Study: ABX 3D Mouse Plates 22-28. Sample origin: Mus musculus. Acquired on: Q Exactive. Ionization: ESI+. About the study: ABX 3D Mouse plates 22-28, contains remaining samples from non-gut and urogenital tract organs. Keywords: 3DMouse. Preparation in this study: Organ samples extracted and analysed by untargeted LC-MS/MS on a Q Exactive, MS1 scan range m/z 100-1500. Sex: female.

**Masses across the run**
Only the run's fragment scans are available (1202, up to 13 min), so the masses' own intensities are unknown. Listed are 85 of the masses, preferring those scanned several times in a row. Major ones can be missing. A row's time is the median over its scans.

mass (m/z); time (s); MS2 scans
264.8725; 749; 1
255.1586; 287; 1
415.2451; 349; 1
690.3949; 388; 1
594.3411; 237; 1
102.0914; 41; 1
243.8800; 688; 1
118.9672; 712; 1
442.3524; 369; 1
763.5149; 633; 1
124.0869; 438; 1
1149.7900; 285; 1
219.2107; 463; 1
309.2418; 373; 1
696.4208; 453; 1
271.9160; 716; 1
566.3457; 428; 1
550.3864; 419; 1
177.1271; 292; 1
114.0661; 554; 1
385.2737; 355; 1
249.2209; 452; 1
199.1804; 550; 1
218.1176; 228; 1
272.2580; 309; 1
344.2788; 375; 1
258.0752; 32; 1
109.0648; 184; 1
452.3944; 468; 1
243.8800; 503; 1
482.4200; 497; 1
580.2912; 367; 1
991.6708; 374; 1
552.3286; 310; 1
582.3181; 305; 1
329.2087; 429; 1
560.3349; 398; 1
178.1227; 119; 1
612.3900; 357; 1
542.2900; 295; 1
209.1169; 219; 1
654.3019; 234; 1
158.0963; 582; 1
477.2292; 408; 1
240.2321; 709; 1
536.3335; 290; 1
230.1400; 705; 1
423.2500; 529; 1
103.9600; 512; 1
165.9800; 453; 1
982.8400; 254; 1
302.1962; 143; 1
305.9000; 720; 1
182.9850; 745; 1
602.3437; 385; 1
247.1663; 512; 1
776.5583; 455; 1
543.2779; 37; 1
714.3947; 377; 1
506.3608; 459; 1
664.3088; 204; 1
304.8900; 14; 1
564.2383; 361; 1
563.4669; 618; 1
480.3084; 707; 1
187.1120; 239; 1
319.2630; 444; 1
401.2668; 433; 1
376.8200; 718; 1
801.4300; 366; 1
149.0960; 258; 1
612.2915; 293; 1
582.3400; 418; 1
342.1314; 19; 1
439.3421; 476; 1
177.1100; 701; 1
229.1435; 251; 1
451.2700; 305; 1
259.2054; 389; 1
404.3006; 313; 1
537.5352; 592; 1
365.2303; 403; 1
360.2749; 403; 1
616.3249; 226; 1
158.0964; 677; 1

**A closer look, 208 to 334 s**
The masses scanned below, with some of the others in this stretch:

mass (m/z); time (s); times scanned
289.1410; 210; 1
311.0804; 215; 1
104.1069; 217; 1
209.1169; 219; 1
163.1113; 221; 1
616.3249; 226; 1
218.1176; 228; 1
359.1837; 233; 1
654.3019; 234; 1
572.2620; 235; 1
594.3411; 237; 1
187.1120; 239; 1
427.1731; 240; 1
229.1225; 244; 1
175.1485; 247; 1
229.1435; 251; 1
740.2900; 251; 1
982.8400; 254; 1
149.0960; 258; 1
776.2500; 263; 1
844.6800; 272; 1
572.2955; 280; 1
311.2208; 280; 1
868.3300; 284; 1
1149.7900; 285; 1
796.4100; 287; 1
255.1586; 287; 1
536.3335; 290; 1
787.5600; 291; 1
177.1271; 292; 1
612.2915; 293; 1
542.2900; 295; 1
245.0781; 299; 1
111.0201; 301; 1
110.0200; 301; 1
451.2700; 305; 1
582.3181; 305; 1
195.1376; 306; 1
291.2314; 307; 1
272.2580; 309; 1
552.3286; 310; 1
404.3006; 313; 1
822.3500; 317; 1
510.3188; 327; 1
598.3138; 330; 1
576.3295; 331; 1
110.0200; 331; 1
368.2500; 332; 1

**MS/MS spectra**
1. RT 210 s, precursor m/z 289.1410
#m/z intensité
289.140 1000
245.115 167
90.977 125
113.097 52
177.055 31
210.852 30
Composition C15H22NaO4+; not identified further. Estimated probability 0.97.
Peak formulas, by exact mass:
289.140 precursor
245.115 C13H18NaO3+ (C2H4O lost)
177.055 C10H9O3+
113.097 C7H13O+ (C8H9NaO3 lost)

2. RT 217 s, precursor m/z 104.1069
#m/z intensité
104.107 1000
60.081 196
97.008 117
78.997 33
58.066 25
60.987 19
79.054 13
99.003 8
Composition C5H14NO+; not identified further. Estimated probability 1.00. Class: Organonitrogen compounds. May be an in-source fragment.
Peak formulas, by exact mass:
104.107 precursor
60.081 C3H10N+ (C2H4O lost)
58.066 C3H8N+ (C2H6O lost)

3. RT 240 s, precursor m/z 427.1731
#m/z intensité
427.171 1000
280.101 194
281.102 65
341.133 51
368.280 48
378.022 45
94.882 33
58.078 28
Ion formula probably C22H28NaO7+. This ion alone may not settle the call.

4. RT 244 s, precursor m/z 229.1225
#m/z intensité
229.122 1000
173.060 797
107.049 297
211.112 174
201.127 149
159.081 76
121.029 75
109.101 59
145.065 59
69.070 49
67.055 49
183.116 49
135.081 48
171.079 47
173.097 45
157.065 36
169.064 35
Composition C15H17O2+; not identified further. Estimated probability 1.00.
Peak formulas, by exact mass:
229.122 precursor
211.112 C15H15O+ (H2O lost)
201.127 C14H17O+ (CO lost)
183.116 C14H15+ (CH2O2 lost)
173.097 C12H13O+ (C3H4O lost)
173.060 C11H9O2+ (C4H8 lost)
159.081 C11H11O+ (C4H6O lost)
157.065 C11H9O+ (C4H8O lost)
145.065 C10H9O+ (C5H8O lost)
135.081 C9H11O+ (C6H6O lost)
121.029 C7H5O2+ (C8H12 lost)
109.101 C8H13+ (C7H4O2 lost)
107.049 C7H7O+ (C8H10O lost)
69.070 C5H9+ (C10H8O2 lost)
67.055 C5H7+ (C10H10O2 lost)

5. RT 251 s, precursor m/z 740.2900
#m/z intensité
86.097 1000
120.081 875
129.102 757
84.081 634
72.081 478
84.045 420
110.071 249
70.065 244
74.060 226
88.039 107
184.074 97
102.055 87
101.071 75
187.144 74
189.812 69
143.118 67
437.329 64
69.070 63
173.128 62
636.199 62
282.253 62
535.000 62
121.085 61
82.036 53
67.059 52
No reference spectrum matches. Formula: undetermined. Small ions: 143.118 C7H15N2O+, 129.102 C6H13N2O+, 120.081 C8H10N+, 110.071 C5H8N3+, 102.055 C4H8NO2+, 101.071 C4H9N2O+, 88.039 C3H6NO2+, 86.097 C5H12N+, 84.081 C5H10N+, 84.045 C4H6NO+, 74.060 C3H8NO+, 72.081 C4H10N+, 70.065 C4H8N+, 69.070 C5H9+. Often a marker: 120.081 (phenylalanine immonium), 110.071 (histidine immonium), 84.081 (lysine or pipecolate immonium); isomers are possible.

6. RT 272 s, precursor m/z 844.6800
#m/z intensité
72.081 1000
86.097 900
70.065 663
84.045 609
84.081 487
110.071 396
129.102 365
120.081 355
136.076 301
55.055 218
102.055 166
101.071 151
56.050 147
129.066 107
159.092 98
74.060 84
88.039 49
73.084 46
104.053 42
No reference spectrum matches. Formula: undetermined. Small ions: 159.092 C10H11N2+, 136.076 C8H10NO+, 129.102 C6H13N2O+, 129.066 C5H9N2O2+, 120.081 C8H10N+, 110.071 C5H8N3+, 102.055 C4H8NO2+, 101.071 C4H9N2O+, 86.097 C5H12N+, 84.081 C5H10N+, 84.045 C4H6NO+, 74.060 C3H8NO+, 72.081 C4H10N+, 70.065 C4H8N+, 56.050 C3H6N+, 55.055 C4H7+. Often a marker: 136.076 (tyrosine immonium), 120.081 (phenylalanine immonium), 110.071 (histidine immonium); isomers are possible.

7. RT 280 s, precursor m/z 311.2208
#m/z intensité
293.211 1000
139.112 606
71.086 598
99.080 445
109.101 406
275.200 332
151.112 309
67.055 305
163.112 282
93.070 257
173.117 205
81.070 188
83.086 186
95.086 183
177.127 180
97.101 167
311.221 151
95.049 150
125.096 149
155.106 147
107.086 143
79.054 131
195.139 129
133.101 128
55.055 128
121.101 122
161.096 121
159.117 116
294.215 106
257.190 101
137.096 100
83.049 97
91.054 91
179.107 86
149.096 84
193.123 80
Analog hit: FA 18:2;O | [M+H]+ | delta +13.9793 | +O -H2. (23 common, 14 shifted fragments) Likely C18H30O4, observed as [M+H]+. Likely change: CH2 oxidized to a carbonyl. Treat the relationship as a lead only.
Peak formulas, by exact mass:
311.221 precursor
293.211 C18H29O3+ (H2O lost)
275.200 C18H27O2+ (2 H2O lost)
257.190 C18H25O+ (3 H2O lost)
195.139 C12H19O2+ (C6H12O2 lost)
179.107 C11H15O2+ (C7H16O2 lost)
177.127 C12H17O+ (C6H14O3 lost)
163.112 C11H15O+ (C7H16O3 lost)
161.096 C11H13O+
151.112 C10H15O+ (C8H16O3 lost)
149.096 C10H13O+ (C8H18O3 lost)
137.096 C9H13O+ (C9H18O3 lost)
133.101 C10H13+ (C8H18O4 lost)
125.096 C8H13O+ (C10H18O3 lost)
121.101 C9H13+ (C9H18O4 lost)
109.101 C8H13+
107.086 C8H11+
99.080 C6H11O+
97.101 C7H13+
95.086 C7H11+
95.049 C6H7O+
93.070 C7H9+
91.054 C7H7+
83.086 C6H11+
83.049 C5H7O+
81.070 C6H9+
79.054 C6H7+
71.086 C5H11+
67.055 C5H7+
55.055 C4H7+

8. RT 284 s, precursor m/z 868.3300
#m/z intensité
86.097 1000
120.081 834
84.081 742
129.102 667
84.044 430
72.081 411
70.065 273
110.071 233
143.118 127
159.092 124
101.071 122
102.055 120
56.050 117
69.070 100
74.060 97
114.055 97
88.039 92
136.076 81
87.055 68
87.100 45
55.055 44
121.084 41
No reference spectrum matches. Formula: undetermined. Small ions: 159.092 C10H11N2+, 143.118 C7H15N2O+, 136.076 C8H10NO+, 129.102 C6H13N2O+, 120.081 C8H10N+, 114.055 C5H8NO2+, 110.071 C5H8N3+, 102.055 C4H8NO2+, 101.071 C4H9N2O+, 88.039 C3H6NO2+, 87.055 C3H7N2O+, 86.097 C5H12N+, 84.081 C5H10N+, 84.044 C4H6NO+, 74.060 C3H8NO+, 72.081 C4H10N+, 70.065 C4H8N+, 69.070 C5H9+, 56.050 C3H6N+. Often a marker: 120.081 (phenylalanine immonium), 110.071 (histidine immonium), 84.081 (lysine or pipecolate immonium); isomers are possible.

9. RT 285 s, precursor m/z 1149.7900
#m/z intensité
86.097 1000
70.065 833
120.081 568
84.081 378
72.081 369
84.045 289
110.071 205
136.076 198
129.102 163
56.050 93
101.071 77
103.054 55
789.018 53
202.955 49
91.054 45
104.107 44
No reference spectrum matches. Formula: undetermined. Small ions: 136.076 C8H10NO+, 129.102 C6H13N2O+, 120.081 C8H10N+, 110.071 C5H8N3+, 103.054 C8H7+, 101.071 C4H9N2O+, 86.097 C5H12N+, 84.081 C5H10N+, 84.045 C4H6NO+, 72.081 C4H10N+, 70.065 C4H8N+, 56.050 C3H6N+. Often a marker: 136.076 (tyrosine immonium), 120.081 (phenylalanine immonium), 110.071 (histidine immonium); isomers are possible.

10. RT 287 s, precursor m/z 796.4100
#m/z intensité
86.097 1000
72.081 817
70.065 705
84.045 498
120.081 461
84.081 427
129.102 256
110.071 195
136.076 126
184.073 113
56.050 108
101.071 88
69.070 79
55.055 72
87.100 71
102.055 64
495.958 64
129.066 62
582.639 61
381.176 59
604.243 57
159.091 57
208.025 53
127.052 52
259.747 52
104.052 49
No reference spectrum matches. Formula: undetermined. Small ions: 159.091 C10H11N2+, 136.076 C8H10NO+, 129.102 C6H13N2O+, 129.066 C5H9N2O2+, 120.081 C8H10N+, 110.071 C5H8N3+, 102.055 C4H8NO2+, 101.071 C4H9N2O+, 86.097 C5H12N+, 84.081 C5H10N+, 84.045 C4H6NO+, 72.081 C4H10N+, 70.065 C4H8N+, 69.070 C5H9+, 56.050 C3H6N+, 55.055 C4H7+. Often a marker: 120.081 (phenylalanine immonium), 110.071 (histidine immonium), 84.081 (lysine or pipecolate immonium); isomers are possible.

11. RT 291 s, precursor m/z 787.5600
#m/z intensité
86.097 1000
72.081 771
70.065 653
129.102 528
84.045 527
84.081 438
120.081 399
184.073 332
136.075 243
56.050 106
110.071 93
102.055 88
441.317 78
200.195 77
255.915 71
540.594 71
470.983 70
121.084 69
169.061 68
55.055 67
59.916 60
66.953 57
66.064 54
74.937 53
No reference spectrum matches. Formula: undetermined. Small ions: 129.102 C6H13N2O+, 120.081 C8H10N+, 110.071 C5H8N3+, 102.055 C4H8NO2+, 86.097 C5H12N+, 84.081 C5H10N+, 84.045 C4H6NO+, 72.081 C4H10N+, 70.065 C4H8N+, 56.050 C3H6N+, 55.055 C4H7+. Often a marker: 120.081 (phenylalanine immonium), 84.081 (lysine or pipecolate immonium), 84.045 (glutamate or glutamine fragment); isomers are possible.

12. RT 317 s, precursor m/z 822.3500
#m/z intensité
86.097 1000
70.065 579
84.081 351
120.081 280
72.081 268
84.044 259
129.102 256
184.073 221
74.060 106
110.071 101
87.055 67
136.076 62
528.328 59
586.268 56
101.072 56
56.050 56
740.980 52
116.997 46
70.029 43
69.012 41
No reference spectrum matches. Formula: undetermined. Small ions: 136.076 C8H10NO+, 129.102 C6H13N2O+, 120.081 C8H10N+, 110.071 C5H8N3+, 87.055 C3H7N2O+, 86.097 C5H12N+, 84.081 C5H10N+, 84.044 C4H6NO+, 74.060 C3H8NO+, 72.081 C4H10N+, 70.065 C4H8N+, 56.050 C3H6N+. Often a marker: 120.081 (phenylalanine immonium), 84.081 (lysine or pipecolate immonium), 84.044 (glutamate or glutamine fragment); isomers are possible.

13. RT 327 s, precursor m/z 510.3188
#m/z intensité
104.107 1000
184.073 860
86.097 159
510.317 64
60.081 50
Tentatively the lipid LPC 16:1;O (C24H48NO8P, [M+H]+). Estimated probability 0.95.
Peak formulas, by exact mass:
510.317 precursor
184.073 C5H15NO4P+
104.107 C5H14NO+
86.097 C5H12N+
60.081 C3H10N+

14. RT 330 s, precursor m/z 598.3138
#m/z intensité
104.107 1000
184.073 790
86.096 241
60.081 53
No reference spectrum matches. Candidate ion formulas, none certain: C30H49NO9P+, score 0.60; C35H45NNaO6+, score 0.10. The first would be C30H48NO9P as [M+H]+. Under C30H49NO9P+: fragments: 184.073 C5H15NO4P+, 104.107 C5H14NO+, 86.096 C5H12N+, 60.081 C3H10N+.

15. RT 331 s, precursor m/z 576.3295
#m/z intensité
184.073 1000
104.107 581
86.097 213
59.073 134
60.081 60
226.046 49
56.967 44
Likely formula C28H50NO9P ([M+H]+, ion C28H51NO9P+). Estimated probability 0.96. Class: Glycerophospholipids.
Peak formulas, by exact mass:
184.073 C5H15NO4P+
104.107 C5H14NO+
86.097 C5H12N+
60.081 C3H10N+

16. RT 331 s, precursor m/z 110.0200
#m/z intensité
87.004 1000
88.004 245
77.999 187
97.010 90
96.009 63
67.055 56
Reads as inorganic or metal-containing ion. A better scan would help confirm this. Estimated probability 0.89.

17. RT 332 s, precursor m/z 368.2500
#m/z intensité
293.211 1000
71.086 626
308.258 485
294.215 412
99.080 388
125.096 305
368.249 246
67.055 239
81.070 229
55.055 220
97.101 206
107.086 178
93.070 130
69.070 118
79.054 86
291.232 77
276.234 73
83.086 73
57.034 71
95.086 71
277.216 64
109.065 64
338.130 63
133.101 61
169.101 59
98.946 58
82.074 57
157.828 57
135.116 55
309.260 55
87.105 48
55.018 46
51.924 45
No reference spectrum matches. Formula: undetermined. Small ions: 133.101 C10H13+, 125.096 C8H13O+, 109.065 C7H9O+, 107.086 C8H11+, 99.080 C6H11O+, 97.101 C7H13+, 95.086 C7H11+, 93.070 C7H9+, 83.086 C6H11+, 81.070 C6H9+, 79.054 C6H7+, 71.086 C5H11+, 69.070 C5H9+, 67.055 C5H7+, 57.034 C3H5O+, 55.055 C4H7+.

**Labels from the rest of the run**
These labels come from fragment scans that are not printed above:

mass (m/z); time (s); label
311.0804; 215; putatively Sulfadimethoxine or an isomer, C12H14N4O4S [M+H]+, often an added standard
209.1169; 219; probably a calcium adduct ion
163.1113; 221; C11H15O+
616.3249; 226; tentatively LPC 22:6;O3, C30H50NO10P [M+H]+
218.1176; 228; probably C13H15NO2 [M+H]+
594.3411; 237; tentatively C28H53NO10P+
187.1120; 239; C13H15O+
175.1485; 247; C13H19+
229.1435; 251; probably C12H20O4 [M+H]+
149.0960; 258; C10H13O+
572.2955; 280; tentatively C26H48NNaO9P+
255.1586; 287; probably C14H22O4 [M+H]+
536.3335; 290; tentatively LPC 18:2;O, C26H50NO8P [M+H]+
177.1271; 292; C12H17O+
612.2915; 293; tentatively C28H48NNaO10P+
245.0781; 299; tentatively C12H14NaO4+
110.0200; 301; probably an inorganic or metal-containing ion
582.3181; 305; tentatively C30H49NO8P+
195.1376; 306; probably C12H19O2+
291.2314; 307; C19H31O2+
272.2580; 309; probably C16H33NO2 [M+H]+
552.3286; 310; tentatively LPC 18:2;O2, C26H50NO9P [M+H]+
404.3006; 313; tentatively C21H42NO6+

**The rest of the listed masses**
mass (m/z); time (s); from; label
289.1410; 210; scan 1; C15H22NaO4+
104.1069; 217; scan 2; C5H14NO+
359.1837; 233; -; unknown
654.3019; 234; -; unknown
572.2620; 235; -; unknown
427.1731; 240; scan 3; tentatively C22H28NaO7+
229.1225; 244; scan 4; C15H17O2+
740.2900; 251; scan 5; unknown
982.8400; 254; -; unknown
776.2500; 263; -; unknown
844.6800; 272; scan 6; unknown
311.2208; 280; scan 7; probably C18H30O4 [M+H]+
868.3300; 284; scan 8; unknown
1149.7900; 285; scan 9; unknown
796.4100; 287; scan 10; unknown
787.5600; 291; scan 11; unknown
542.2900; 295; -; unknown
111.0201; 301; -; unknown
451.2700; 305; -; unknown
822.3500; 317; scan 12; unknown
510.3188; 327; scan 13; tentatively LPC 16:1;O, C24H48NO8P [M+H]+
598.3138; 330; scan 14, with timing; probably [M+Na]+ of the molecule that gives 576.3295 (C28H50NO9P)
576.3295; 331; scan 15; probably C28H50NO9P [M+H]+
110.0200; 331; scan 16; probably an inorganic or metal-containing ion
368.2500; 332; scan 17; unknown

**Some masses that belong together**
- At 331 s, 2 masses probably come from one molecule, C28H50NO9P: 576.3295 [M+H]+ and 598.3138 [M+Na]+.